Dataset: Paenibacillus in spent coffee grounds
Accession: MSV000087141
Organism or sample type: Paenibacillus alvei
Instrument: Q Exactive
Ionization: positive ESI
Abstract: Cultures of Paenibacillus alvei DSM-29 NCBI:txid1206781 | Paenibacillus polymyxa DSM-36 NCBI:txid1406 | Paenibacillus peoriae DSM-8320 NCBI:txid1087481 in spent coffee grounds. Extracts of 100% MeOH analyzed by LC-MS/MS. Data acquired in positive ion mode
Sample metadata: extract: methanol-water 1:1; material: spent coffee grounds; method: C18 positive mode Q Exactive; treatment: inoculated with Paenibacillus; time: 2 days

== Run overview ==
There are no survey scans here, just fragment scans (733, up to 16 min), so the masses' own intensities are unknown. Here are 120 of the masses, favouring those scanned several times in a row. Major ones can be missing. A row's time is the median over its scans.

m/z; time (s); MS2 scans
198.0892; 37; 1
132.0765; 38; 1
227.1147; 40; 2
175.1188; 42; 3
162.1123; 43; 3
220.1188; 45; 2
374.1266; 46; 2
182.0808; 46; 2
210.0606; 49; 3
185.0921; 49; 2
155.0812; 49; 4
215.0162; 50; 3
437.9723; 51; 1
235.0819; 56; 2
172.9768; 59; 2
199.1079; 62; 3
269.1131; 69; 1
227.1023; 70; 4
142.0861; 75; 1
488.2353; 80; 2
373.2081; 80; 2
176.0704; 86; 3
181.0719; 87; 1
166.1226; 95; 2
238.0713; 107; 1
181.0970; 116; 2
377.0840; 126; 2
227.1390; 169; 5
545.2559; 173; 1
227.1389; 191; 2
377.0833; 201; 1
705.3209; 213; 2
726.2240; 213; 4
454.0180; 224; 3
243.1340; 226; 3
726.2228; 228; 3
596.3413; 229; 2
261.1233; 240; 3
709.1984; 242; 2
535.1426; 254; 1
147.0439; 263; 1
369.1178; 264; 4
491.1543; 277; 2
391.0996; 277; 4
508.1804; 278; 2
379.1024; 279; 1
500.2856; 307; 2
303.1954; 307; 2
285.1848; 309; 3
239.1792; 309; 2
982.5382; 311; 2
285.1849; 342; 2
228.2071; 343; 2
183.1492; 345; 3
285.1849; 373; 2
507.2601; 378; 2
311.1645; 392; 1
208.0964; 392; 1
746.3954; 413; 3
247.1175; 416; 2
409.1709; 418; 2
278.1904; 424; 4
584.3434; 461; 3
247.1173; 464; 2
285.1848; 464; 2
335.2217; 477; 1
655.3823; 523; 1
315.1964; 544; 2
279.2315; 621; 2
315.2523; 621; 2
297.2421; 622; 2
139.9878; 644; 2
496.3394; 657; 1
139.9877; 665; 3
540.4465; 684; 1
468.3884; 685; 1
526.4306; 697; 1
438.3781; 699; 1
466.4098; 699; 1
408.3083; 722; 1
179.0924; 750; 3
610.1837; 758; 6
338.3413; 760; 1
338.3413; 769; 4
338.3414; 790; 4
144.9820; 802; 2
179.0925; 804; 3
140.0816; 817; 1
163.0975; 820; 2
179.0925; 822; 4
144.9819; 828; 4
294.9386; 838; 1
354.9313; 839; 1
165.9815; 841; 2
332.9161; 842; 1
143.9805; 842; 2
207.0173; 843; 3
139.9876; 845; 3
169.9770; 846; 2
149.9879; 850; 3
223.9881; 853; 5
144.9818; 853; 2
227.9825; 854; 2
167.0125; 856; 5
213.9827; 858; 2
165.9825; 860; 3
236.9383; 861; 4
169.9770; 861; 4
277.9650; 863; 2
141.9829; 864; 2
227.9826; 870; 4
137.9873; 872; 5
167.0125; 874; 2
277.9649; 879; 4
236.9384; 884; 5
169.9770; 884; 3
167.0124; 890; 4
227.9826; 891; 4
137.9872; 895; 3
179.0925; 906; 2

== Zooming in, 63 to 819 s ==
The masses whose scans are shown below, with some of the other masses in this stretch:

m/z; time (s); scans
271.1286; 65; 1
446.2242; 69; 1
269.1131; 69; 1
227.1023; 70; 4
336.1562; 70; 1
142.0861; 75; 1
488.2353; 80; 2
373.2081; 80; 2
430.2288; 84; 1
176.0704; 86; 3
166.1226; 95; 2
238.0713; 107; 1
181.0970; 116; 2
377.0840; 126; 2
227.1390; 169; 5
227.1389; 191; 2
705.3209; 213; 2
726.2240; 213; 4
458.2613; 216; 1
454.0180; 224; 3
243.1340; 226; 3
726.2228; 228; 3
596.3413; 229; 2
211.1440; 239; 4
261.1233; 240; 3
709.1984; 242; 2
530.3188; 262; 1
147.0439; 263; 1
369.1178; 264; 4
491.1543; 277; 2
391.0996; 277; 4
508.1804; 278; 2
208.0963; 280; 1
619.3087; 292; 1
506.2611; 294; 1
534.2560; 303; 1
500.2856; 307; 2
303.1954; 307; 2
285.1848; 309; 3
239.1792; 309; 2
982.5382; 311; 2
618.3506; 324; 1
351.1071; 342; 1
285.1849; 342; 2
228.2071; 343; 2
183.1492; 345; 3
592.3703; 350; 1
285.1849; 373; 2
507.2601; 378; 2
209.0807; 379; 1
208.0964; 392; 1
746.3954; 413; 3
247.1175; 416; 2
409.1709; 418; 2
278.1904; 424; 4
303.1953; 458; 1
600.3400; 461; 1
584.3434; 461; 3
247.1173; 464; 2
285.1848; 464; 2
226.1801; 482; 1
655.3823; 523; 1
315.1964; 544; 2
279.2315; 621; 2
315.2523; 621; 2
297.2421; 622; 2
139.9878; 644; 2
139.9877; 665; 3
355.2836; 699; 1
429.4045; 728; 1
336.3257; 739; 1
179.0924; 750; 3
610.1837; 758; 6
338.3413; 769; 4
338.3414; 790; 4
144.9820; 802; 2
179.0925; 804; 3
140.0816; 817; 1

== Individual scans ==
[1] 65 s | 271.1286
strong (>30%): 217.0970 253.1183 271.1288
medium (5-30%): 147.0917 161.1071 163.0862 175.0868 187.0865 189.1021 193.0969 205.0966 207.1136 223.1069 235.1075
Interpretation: C12H19N2O5+; most likely C12H18N2O5 as [M+H]+. No structure assigned.
Peak formulas, by exact mass:
- 271.1288 = precursor
- 253.1183 = C12H17N2O4+
- 235.1075 = C12H15N2O3+
- 223.1069 = C11H15N2O3+
- 217.0970 = C12H13N2O2+
- 207.1136 = C11H15N2O2+
- 205.0966 = C11H13N2O2+
- 193.0969 = C10H13N2O2+
- 189.1021 = C11H13N2O+
- 187.0865 = C11H11N2O+
- 175.0868 = C10H11N2O+
- 163.0862 = C9H11N2O+
- 161.1071 = C10H13N2+
- 147.0917 = C9H11N2+
Candidates for C12H18N2O5 [M+H]+, with the chance of each:
- OCC(O)C=Cc1cnc(CC(O)C(O)CO)cn1 (0.27)
- other (0.73)

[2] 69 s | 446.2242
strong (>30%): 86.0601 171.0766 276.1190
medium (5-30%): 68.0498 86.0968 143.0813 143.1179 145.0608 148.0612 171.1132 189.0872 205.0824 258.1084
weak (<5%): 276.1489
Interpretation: C18H32N5O8+; most likely C18H31N5O8 as [M+H]+. No structure assigned.
Peak formulas, by exact mass:
- 276.1190 = C10H18N3O6+
- 258.1084 = C10H16N3O5+
- 205.0824 = C7H13N2O5+
- 189.0872 = C7H13N2O4+
- 171.1132 = C8H15N2O2+
- 171.0766 = C7H11N2O3+
- 145.0608 = C5H9N2O3+
- 143.1179 = C7H15N2O+
- 143.0813 = C6H11N2O2+
- 86.0968 = C5H12N+
- 86.0601 = C4H8NO+
- 68.0498 = C4H6N+
Candidates for C18H31N5O8 [M+H]+, with the chance of each:
- CC(C)CC(NC(=O)CN)C(=O)N1CC(O)CC1C(=O)NCC(=O)NC(CO)C(=O)O (in silico) (0.07)
- CCC(C)C(NC(=O)CN)C(=O)N1CC(O)CC1C(=O)NCC(=O)NC(CO)C(=O)O (in silico) (0.04)
- other (0.89)

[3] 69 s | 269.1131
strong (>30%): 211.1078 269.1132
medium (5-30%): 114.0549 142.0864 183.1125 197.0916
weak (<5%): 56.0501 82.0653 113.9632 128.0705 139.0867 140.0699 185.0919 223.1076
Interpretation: C12H17N2O5+; most likely C12H16N2O5 as [M+H]+. No structure assigned.
Peak formulas, by exact mass:
- 269.1132 = precursor
- 211.1078 = C10H15N2O3+
- 197.0916 = C9H13N2O3+
- 183.1125 = C9H15N2O2+
- 142.0864 = C7H12NO2+
- 114.0549 = C5H8NO2+
- 56.0501 = C3H6N+

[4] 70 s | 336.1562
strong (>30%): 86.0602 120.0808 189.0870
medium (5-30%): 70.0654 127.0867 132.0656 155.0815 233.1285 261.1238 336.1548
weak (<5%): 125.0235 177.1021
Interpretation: C16H22N3O5+; most likely C16H21N3O5 as [M+H]+. No structure assigned. Likely class: Carboxylic acids and derivatives.
Peak formulas, by exact mass:
- 336.1548 = precursor
- 261.1238 = C14H17N2O3+
- 233.1285 = C13H17N2O2+
- 189.0870 = C7H13N2O4+
- 155.0815 = C7H11N2O2+
- 132.0656 = C5H10NO3+
- 127.0867 = C6H11N2O+
- 125.0235 = C6H5O3+
- 120.0808 = C8H10N+
- 86.0602 = C4H8NO+
- 70.0654 = C4H8N+
Candidates for C16H21N3O5 [M+H]+, with the chance of each:
- NC(Cc1ccccc1)C(=O)N1CC(O)CC1C(=O)NCC(=O)O (in silico) (0.22)
- other (0.78)

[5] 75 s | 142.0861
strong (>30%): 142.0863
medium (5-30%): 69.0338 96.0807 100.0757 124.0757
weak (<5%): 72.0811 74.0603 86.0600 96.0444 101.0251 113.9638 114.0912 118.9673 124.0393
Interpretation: Composition C7H12NO2+; not identified further.
Peak formulas, by exact mass:
- 142.0863 = precursor
- 124.0757 = C7H10NO+
- 114.0912 = C6H12NO+
- 100.0757 = C5H10NO+
- 96.0807 = C6H10N+
- 96.0444 = C5H6NO+
- 86.0600 = C4H8NO+
- 74.0603 = C3H8NO+
- 72.0811 = C4H10N+
- 69.0338 = C4H5O+

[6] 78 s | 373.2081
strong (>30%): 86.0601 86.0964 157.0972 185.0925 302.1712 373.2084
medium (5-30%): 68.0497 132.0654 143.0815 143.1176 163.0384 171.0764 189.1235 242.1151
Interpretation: C16H29N4O6+; most likely C16H28N4O6 as [M+H]+. No structure assigned. Likely class: Carboxylic acids and derivatives.
Peak formulas, by exact mass:
- 373.2084 = precursor
- 302.1712 = C13H24N3O5+
- 189.1235 = C8H17N2O3+
- 185.0925 = C8H13N2O3+
- 171.0764 = C7H11N2O3+
- 163.0384 = C9H7O3+
- 157.0972 = C7H13N2O2+
- 143.1176 = C7H15N2O+
- 143.0815 = C6H11N2O2+
- 132.0654 = C5H10NO3+
- 86.0964 = C5H12N+
- 86.0601 = C4H8NO+
- 68.0497 = C4H6N+
Candidates for C16H28N4O6 [M+H]+, with the chance of each:
- CC(C)CC(NC(=O)CNC(=O)C1CC(O)CN1C(=O)C(C)N)C(=O)O (in silico) (0.09)
- CCC(C)C(NC(=O)CNC(=O)C1CC(O)CN1C(=O)C(C)N)C(=O)O (in silico) (0.03)
- other (0.88)

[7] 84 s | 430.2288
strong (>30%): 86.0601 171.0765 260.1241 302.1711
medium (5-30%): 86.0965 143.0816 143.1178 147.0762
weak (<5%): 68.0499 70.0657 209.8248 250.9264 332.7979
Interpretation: C18H32N5O7+; most likely C18H31N5O7 as [M+H]+. No structure assigned. Likely class: Carboxylic acids and derivatives.
Peak formulas, by exact mass:
- 302.1711 = C13H24N3O5+
- 260.1241 = C10H18N3O5+
- 171.0765 = C7H11N2O3+
- 147.0762 = C5H11N2O3+
- 143.1178 = C7H15N2O+
- 143.0816 = C6H11N2O2+
- 86.0965 = C5H12N+
- 86.0601 = C4H8NO+
- 68.0499 = C4H6N+
Candidates for C18H31N5O7 [M+H]+, with the chance of each:
- CC(C)CC(NC(=O)CN)C(=O)N1CC(O)CC1C(=O)NCC(=O)NC(C)C(=O)O (in silico) (0.08)
- CCC(C)C(NC(=O)CN)C(=O)N1CC(O)CC1C(=O)NCC(=O)NC(C)C(=O)O (in silico) (0.03)
- other (0.89)

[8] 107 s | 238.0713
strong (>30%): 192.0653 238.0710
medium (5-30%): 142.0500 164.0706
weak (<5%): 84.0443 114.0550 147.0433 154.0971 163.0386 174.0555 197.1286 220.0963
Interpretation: C11H12NO5+; most likely C11H11NO5 as [M+H]+. No structure assigned. Likely class: Carboxylic acids and derivatives.
Peak formulas, by exact mass:
- 238.0710 = precursor
- 192.0653 = C10H10NO3+
- 164.0706 = C9H10NO2+
- 163.0386 = C9H7O3+
- 142.0500 = C6H8NO3+
Candidates, with the chance of each:
- O=C(CN1C(=O)CCC1C(=O)O)c1ccco1 as [M+H]+ (0.22)
- 2-[[2-(furan-2-yl)-2-oxoethyl]amino]pentanedioic acid, O=C(O)CCC(NCC(=O)c1ccco1)C(=O)O as [M+H-H2O]+ (0.11)
- other (0.67)

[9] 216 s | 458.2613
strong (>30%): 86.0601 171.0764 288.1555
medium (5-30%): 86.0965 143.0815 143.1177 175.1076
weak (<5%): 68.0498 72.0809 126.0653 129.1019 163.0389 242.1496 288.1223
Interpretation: C20H36N5O7+; most likely C20H35N5O7 as [M+H]+. No structure assigned. Likely class: Carboxylic acids and derivatives.
Peak formulas, by exact mass:
- 288.1555 = C12H22N3O5+
- 175.1076 = C7H15N2O3+
- 171.0764 = C7H11N2O3+
- 143.1177 = C7H15N2O+
- 143.0815 = C6H11N2O2+
- 86.0965 = C5H12N+
- 86.0601 = C4H8NO+
- 68.0498 = C4H6N+

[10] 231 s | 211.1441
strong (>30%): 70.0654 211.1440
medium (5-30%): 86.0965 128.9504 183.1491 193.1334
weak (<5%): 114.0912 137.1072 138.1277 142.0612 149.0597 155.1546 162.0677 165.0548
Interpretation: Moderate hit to Cyclo(proline-leucine), C1(CC(C)C)NC(=O)C2CCCN2C1=O; C11H18N2O2 as [M+H]+. The formula is firmer than the structure.
Peak formulas, by exact mass:
- 211.1440 = precursor
- 183.1491 = C10H19N2O+
- 155.1546 = C9H19N2+
- 138.1277 = C9H16N+
- 114.0912 = C6H12NO+
- 86.0965 = C5H12N+
- 70.0654 = C4H8N+

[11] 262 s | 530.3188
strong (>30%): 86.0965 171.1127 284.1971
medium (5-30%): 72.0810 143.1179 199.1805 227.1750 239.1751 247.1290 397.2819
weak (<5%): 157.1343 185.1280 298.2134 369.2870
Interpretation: C24H44N5O8+; most likely C24H43N5O8 as [M+H]+. No structure assigned.
Peak formulas, by exact mass:
- 397.2819 = C20H37N4O4+
- 369.2870 = C19H37N4O3+
- 284.1971 = C14H26N3O3+
- 247.1290 = C10H19N2O5+
- 239.1751 = C13H23N2O2+
- 227.1750 = C12H23N2O2+
- 199.1805 = C11H23N2O+
- 171.1127 = C8H15N2O2+
- 143.1179 = C7H15N2O+
- 86.0965 = C5H12N+
- 72.0810 = C4H10N+

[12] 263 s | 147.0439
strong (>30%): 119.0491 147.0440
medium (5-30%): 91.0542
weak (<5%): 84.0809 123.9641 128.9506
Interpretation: Composition C9H7O2+; not identified further.
Peak formulas, by exact mass:
- 147.0440 = precursor
- 119.0491 = C8H7O+
- 91.0542 = C7H7+

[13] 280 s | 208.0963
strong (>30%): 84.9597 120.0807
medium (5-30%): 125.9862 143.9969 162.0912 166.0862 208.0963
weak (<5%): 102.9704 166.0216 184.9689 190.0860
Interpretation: Level 2: N-acetylphenylalanine | C11H13NO3 | [M+H]+ | CC(=O)NC(Cc1ccccc1)C(=O)O.
Peak formulas, by exact mass:
- 208.0963 = precursor
- 166.0862 = C9H12NO2+
- 162.0912 = C10H12NO+
- 120.0807 = C8H10N+ phenylalanine immonium

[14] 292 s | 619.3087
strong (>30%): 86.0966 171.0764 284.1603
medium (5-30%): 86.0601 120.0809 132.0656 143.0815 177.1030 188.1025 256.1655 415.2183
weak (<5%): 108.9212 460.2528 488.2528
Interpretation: C29H43N6O9+; most likely C29H42N6O9 as [M+H]+. No structure assigned. Likely class: Carboxylic acids and derivatives.
Peak formulas, by exact mass:
- 415.2183 = C18H31N4O7+
- 284.1603 = C13H22N3O4+
- 256.1655 = C12H22N3O3+
- 188.1025 = C7H14N3O3+
- 177.1030 = C10H13N2O+
- 171.0764 = C7H11N2O3+
- 143.0815 = C6H11N2O2+
- 132.0656 = C5H10NO3+
- 120.0809 = C8H10N+
- 86.0966 = C5H12N+
- 86.0601 = C4H8NO+
Candidates for C29H42N6O9 [M+H]+, with the chance of each:
- CC(C)CC(NC(=O)CNC(=O)C1CC(O)CN1C(=O)C(Cc1ccccc1)NC(=O)CN)C(=O)N1CC(O)CC1C(=O)O (in silico) (0.12)
- CCC(C)C(NC(=O)CNC(=O)C1CC(O)CN1C(=O)C(Cc1ccccc1)NC(=O)CN)C(=O)N1CC(O)CC1C(=O)O (in silico) (0.03)
- other (0.85)

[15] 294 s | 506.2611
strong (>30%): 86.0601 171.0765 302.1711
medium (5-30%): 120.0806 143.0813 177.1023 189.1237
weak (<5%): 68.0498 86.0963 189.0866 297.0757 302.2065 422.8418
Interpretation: C24H36N5O7+; most likely C24H35N5O7 as [M+H]+. No structure assigned.
Peak formulas, by exact mass:
- 302.1711 = C13H24N3O5+
- 189.1237 = C8H17N2O3+
- 177.1023 = C10H13N2O+
- 171.0765 = C7H11N2O3+
- 143.0813 = C6H11N2O2+
- 120.0806 = C8H10N+
- 86.0601 = C4H8NO+
- 68.0498 = C4H6N+

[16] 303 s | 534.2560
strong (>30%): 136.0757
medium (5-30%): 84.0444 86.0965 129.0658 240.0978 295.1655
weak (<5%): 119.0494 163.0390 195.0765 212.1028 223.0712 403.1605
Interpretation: C25H36N5O8+; most likely C25H35N5O8 as [M+H]+. No structure assigned.
Peak formulas, by exact mass:
- 295.1655 = C15H23N2O4+
- 240.0978 = C10H14N3O4+
- 212.1028 = C9H14N3O3+
- 136.0757 = C8H10NO+
- 129.0658 = C5H9N2O2+
- 86.0965 = C5H12N+
- 84.0444 = C4H6NO+
Candidates for C25H35N5O8 [M+H]+, with the chance of each:
- CC(C)CC(NC(=O)C(Cc1ccc(O)cc1)NC(=O)C(CCC(N)=O)NC(=O)C1CCC(=O)N1)C(=O)O (in silico) (0.10)
- CCC(C)C(NC(=O)C(Cc1ccc(O)cc1)NC(=O)C(CCC(N)=O)NC(=O)C1CCC(=O)N1)C(=O)O (in silico) (0.03)
- other (0.87)

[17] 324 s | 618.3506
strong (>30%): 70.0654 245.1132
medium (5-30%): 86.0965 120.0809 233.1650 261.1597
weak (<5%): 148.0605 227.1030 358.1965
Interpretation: C31H48N5O8+; most likely C31H47N5O8 as [M+H]+. No structure assigned.
Peak formulas, by exact mass:
- 358.1965 = C16H28N3O6+
- 261.1597 = C15H21N2O2+
- 245.1132 = C10H17N2O5+
- 233.1650 = C14H21N2O+
- 120.0809 = C8H10N+
- 86.0965 = C5H12N+
- 70.0654 = C4H8N+

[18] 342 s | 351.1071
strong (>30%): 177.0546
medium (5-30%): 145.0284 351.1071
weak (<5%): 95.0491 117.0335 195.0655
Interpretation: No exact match. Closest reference: Chlorogenic Acid, O=C(C=Cc1ccc(O)c(O)c1)OC1CC(O)(C(=O)O)CC(O)C1O ([M+H-H2O]+ 337.0918), shifted by +14.0157 (+CH2). 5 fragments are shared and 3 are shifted. Ion formula C17H19O8+. Probably one more CH2 (methylated form or homolog); the site is not known.
Peak formulas, by exact mass:
- 351.1071 = precursor
- 195.0655 = C10H11O4+
- 177.0546 = C10H9O3+
- 145.0284 = C9H5O2+
- 117.0335 = C8H5O+
- 95.0491 = C6H7O+

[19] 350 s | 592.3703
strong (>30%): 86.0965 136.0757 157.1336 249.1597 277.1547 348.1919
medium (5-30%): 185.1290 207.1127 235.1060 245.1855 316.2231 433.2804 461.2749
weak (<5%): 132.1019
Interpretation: C30H50N5O7+; most likely C30H49N5O7 as [M+H]+. No structure assigned.
Peak formulas, by exact mass:
- 461.2749 = C24H37N4O5+
- 433.2804 = C23H37N4O4+
- 348.1919 = C18H26N3O4+
- 316.2231 = C15H30N3O4+
- 277.1547 = C15H21N2O3+
- 249.1597 = C14H21N2O2+
- 245.1855 = C12H25N2O3+
- 207.1127 = C11H15N2O2+
- 185.1290 = C9H17N2O2+
- 157.1336 = C8H17N2O+
- 136.0757 = C8H10NO+
- 132.1019 = C6H14NO2+
- 86.0965 = C5H12N+

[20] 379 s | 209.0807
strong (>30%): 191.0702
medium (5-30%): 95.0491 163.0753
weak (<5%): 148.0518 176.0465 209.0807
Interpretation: C11H13O4+; most likely C11H12O4 as [M+H]+. No structure assigned.
Peak formulas, by exact mass:
- 209.0807 = precursor
- 191.0702 = C11H11O3+
- 163.0753 = C10H11O2+
- 95.0491 = C6H7O+

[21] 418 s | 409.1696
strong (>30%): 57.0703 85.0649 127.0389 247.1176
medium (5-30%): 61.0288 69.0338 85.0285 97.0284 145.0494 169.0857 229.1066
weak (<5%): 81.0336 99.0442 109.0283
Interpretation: Precursor ion composition C17H29O11+; no structure assigned.
Peak formulas, by exact mass:
- 247.1176 = C11H19O6+
- 229.1066 = C11H17O5+
- 169.0857 = C9H13O3+
- 145.0494 = C6H9O4+
- 127.0389 = C6H7O3+
- 109.0283 = C6H5O2+
- 97.0284 = C5H5O2+
- 85.0649 = C5H9O+
- 85.0285 = C4H5O2+
- 69.0338 = C4H5O+
- 61.0288 = C2H5O2+
- 57.0703 = C4H9+

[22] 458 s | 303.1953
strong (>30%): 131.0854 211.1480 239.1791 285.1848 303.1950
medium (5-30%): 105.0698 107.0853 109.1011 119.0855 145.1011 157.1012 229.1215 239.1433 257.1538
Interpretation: Composition C19H27O3+; not identified further.
Peak formulas, by exact mass:
- 303.1950 = precursor
- 285.1848 = C19H25O2+
- 257.1538 = C17H21O2+
- 239.1791 = C18H23+
- 239.1433 = C17H19O+
- 229.1215 = C15H17O2+
- 211.1480 = C16H19+
- 157.1012 = C12H13+
- 145.1011 = C11H13+
- 131.0854 = C10H11+
- 119.0855 = C9H11+
- 109.1011 = C8H13+
- 107.0853 = C8H11+
- 105.0698 = C8H9+

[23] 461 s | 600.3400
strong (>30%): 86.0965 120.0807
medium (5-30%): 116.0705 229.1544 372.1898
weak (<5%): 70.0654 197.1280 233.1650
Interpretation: C31H46N5O7+; most likely C31H45N5O7 as [M+H]+. No structure assigned.
Peak formulas, by exact mass:
- 372.1898 = C17H28N2O7+•
- 229.1544 = C11H21N2O3+
- 197.1280 = C10H17N2O2+
- 120.0807 = C8H10N+
- 116.0705 = C5H10NO2+
- 86.0965 = C5H12N+
- 70.0654 = C4H8N+
Candidates for C31H45N5O7 [M+H]+, with the chance of each:
- CCC(C)C(NC(=O)C(Cc1ccccc1)NC(=O)C(CC(C)C)NC(=O)C1CCC(=O)N1)C(=O)N1CCCC1C(=O)O (in silico) (0.09)
- CCC(C)C(NC(=O)C1CCC(=O)N1)C(=O)NC(Cc1ccccc1)C(=O)NC(C(=O)N1CCCC1C(=O)O)C(C)CC (in silico) (0.07)
- other (0.84)

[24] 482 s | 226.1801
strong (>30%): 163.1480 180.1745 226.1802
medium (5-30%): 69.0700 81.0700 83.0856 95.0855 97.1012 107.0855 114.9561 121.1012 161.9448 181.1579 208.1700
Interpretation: Composition C13H24NO2+; not identified further.
Peak formulas, by exact mass:
- 226.1802 = precursor
- 208.1700 = C13H22NO+
- 181.1579 = C12H21O+
- 180.1745 = C12H22N+
- 163.1480 = C12H19+
- 121.1012 = C9H13+
- 107.0855 = C8H11+
- 97.1012 = C7H13+
- 95.0855 = C7H11+
- 83.0856 = C6H11+
- 81.0700 = C6H9+
- 69.0700 = C5H9+

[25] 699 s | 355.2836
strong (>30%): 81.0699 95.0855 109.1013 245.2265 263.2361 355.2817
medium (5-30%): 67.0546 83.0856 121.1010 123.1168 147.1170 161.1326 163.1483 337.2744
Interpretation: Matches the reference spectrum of MG 18:2: C21H38O4, ion [M+H]+.
Peak formulas, by exact mass:
- 355.2817 = precursor
- 337.2744 = C21H37O3+
- 263.2361 = C18H31O+
- 245.2265 = C18H29+
- 163.1483 = C12H19+
- 161.1326 = C12H17+
- 147.1170 = C11H15+
- 123.1168 = C9H15+
- 121.1010 = C9H13+
- 109.1013 = C8H13+
- 95.0855 = C7H11+
- 83.0856 = C6H11+
- 81.0699 = C6H9+

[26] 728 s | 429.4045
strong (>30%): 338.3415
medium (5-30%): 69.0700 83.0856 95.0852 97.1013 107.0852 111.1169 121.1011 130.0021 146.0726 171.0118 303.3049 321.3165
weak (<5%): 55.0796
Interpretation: Composition C25H53N2O3+; not identified further.
Peak formulas, by exact mass:
- 338.3415 = C22H44NO+
- 303.3049 = C22H39+
- 121.1011 = C9H13+
- 111.1169 = C8H15+
- 107.0852 = C8H11+
- 97.1013 = C7H13+
- 95.0852 = C7H11+
- 83.0856 = C6H11+
- 69.0700 = C5H9+

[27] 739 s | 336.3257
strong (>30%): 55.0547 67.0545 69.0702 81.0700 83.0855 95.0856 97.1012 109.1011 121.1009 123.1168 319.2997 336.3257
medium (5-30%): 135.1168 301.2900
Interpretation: C22H42NO+; most likely C22H41NO as [M+H]+. No structure assigned.
Peak formulas, by exact mass:
- 336.3257 = precursor
- 319.2997 = C22H39O+
- 301.2900 = C22H37+
- 135.1168 = C10H15+
- 123.1168 = C9H15+
- 121.1009 = C9H13+
- 109.1011 = C8H13+
- 97.1012 = C7H13+
- 95.0856 = C7H11+
- 83.0855 = C6H11+
- 81.0700 = C6H9+
- 69.0702 = C5H9+
- 67.0545 = C5H7+
- 55.0547 = C4H7+

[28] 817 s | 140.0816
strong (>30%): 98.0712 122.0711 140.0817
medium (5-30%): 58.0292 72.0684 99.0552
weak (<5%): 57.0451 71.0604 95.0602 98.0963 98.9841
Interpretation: Composition C6H10N3O+; not identified further.
Peak formulas, by exact mass:
- 140.0817 = precursor
- 122.0711 = C6H8N3+
- 99.0552 = C4H7N2O+
- 98.0712 = C4H8N3+
- 58.0292 = C2H4NO+
- 57.0451 = C2H5N2+

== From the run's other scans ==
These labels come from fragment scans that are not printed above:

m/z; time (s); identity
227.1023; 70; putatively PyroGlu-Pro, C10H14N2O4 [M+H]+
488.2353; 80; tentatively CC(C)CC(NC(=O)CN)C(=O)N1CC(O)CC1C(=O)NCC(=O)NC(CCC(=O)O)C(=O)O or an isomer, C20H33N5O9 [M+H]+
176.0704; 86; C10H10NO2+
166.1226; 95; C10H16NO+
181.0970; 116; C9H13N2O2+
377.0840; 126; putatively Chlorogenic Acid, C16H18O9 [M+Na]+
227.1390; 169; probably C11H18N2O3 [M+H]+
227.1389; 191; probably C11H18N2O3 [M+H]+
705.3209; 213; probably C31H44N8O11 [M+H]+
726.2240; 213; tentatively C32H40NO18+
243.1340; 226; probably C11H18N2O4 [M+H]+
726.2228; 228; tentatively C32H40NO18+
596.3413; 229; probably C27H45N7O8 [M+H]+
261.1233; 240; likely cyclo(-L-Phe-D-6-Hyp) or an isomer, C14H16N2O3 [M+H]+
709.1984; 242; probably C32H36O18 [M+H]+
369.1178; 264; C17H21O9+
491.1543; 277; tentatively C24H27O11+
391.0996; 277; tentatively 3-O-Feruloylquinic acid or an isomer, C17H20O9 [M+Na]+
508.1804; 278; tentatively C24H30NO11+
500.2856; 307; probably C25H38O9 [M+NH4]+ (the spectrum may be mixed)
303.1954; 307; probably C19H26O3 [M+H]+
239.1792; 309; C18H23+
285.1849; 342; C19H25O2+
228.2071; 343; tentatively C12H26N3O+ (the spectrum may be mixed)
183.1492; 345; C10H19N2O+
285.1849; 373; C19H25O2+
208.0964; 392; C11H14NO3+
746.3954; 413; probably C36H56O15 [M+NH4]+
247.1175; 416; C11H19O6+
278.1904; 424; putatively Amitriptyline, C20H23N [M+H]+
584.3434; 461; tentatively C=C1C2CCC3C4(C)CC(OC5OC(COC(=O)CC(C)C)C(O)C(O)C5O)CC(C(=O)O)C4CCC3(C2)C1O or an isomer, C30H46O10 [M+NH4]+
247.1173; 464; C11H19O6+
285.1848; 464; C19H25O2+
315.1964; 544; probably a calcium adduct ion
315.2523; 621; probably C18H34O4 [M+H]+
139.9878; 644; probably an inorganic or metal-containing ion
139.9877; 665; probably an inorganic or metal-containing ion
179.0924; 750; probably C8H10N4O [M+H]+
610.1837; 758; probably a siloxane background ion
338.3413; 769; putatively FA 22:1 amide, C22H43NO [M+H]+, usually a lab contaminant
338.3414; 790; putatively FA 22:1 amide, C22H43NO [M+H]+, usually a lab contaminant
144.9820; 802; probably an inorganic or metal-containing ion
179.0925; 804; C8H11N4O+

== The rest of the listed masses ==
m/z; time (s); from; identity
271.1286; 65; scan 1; probably C12H18N2O5 [M+H]+
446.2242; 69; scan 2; probably C18H31N5O8 [M+H]+
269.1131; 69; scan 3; probably C12H16N2O5 [M+H]+
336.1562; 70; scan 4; probably C16H21N3O5 [M+H]+
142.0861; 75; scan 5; C7H12NO2+
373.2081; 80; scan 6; probably C16H28N4O6 [M+H]+
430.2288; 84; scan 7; probably C18H31N5O7 [M+H]+
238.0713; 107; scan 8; probably C11H11NO5 [M+H]+
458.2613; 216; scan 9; probably C20H35N5O7 [M+H]+
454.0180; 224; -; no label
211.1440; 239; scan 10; tentatively Cyclo(proline-leucine) or an isomer, C11H18N2O2 [M+H]+
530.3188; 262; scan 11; probably C24H43N5O8 [M+H]+
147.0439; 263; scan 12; C9H7O2+
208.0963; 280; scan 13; putatively N-acetylphenylalanine, C11H13NO3 [M+H]+
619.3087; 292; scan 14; probably C29H42N6O9 [M+H]+
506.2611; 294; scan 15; probably C24H35N5O7 [M+H]+
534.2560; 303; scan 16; probably C25H35N5O8 [M+H]+
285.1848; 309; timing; probably [M+H-H2O]+ of the molecule that gives 303.1954 (C19H26O3)
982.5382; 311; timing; probably [2M+NH4]+ of the molecule that gives 500.2856 (C25H38O9)
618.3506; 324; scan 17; probably C31H47N5O8 [M+H]+
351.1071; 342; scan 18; C17H19O8+
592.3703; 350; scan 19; probably C30H49N5O7 [M+H]+
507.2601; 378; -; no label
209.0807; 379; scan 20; probably C11H12O4 [M+H]+
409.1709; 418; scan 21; C17H29O11+
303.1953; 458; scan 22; C19H27O3+
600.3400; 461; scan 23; probably C31H45N5O7 [M+H]+
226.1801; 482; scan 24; C13H24NO2+
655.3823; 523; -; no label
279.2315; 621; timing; probably [M+H-2H2O]+ of the molecule that gives 315.2523 (C18H34O4)
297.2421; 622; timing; probably [M+H-H2O]+ of the molecule that gives 315.2523 (C18H34O4)
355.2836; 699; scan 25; putatively MG 18:2, C21H38O4 [M+H]+
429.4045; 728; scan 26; C25H53N2O3+
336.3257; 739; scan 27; probably C22H41NO [M+H]+
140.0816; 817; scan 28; C6H10N3O+

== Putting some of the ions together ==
- At 307 s, 2 masses probably come from one molecule, C25H38O9: 500.2856 [M+NH4]+ and 982.5382 [2M+NH4]+.
- At 307 s, 2 masses probably come from one molecule, C19H26O3: 303.1954 [M+H]+ and 285.1848 [M+H-H2O]+.
- At 621 s, 3 masses probably come from one molecule, C18H34O4: 315.2523 [M+H]+, 297.2421 [M+H-H2O]+ and 279.2315 [M+H-2H2O]+.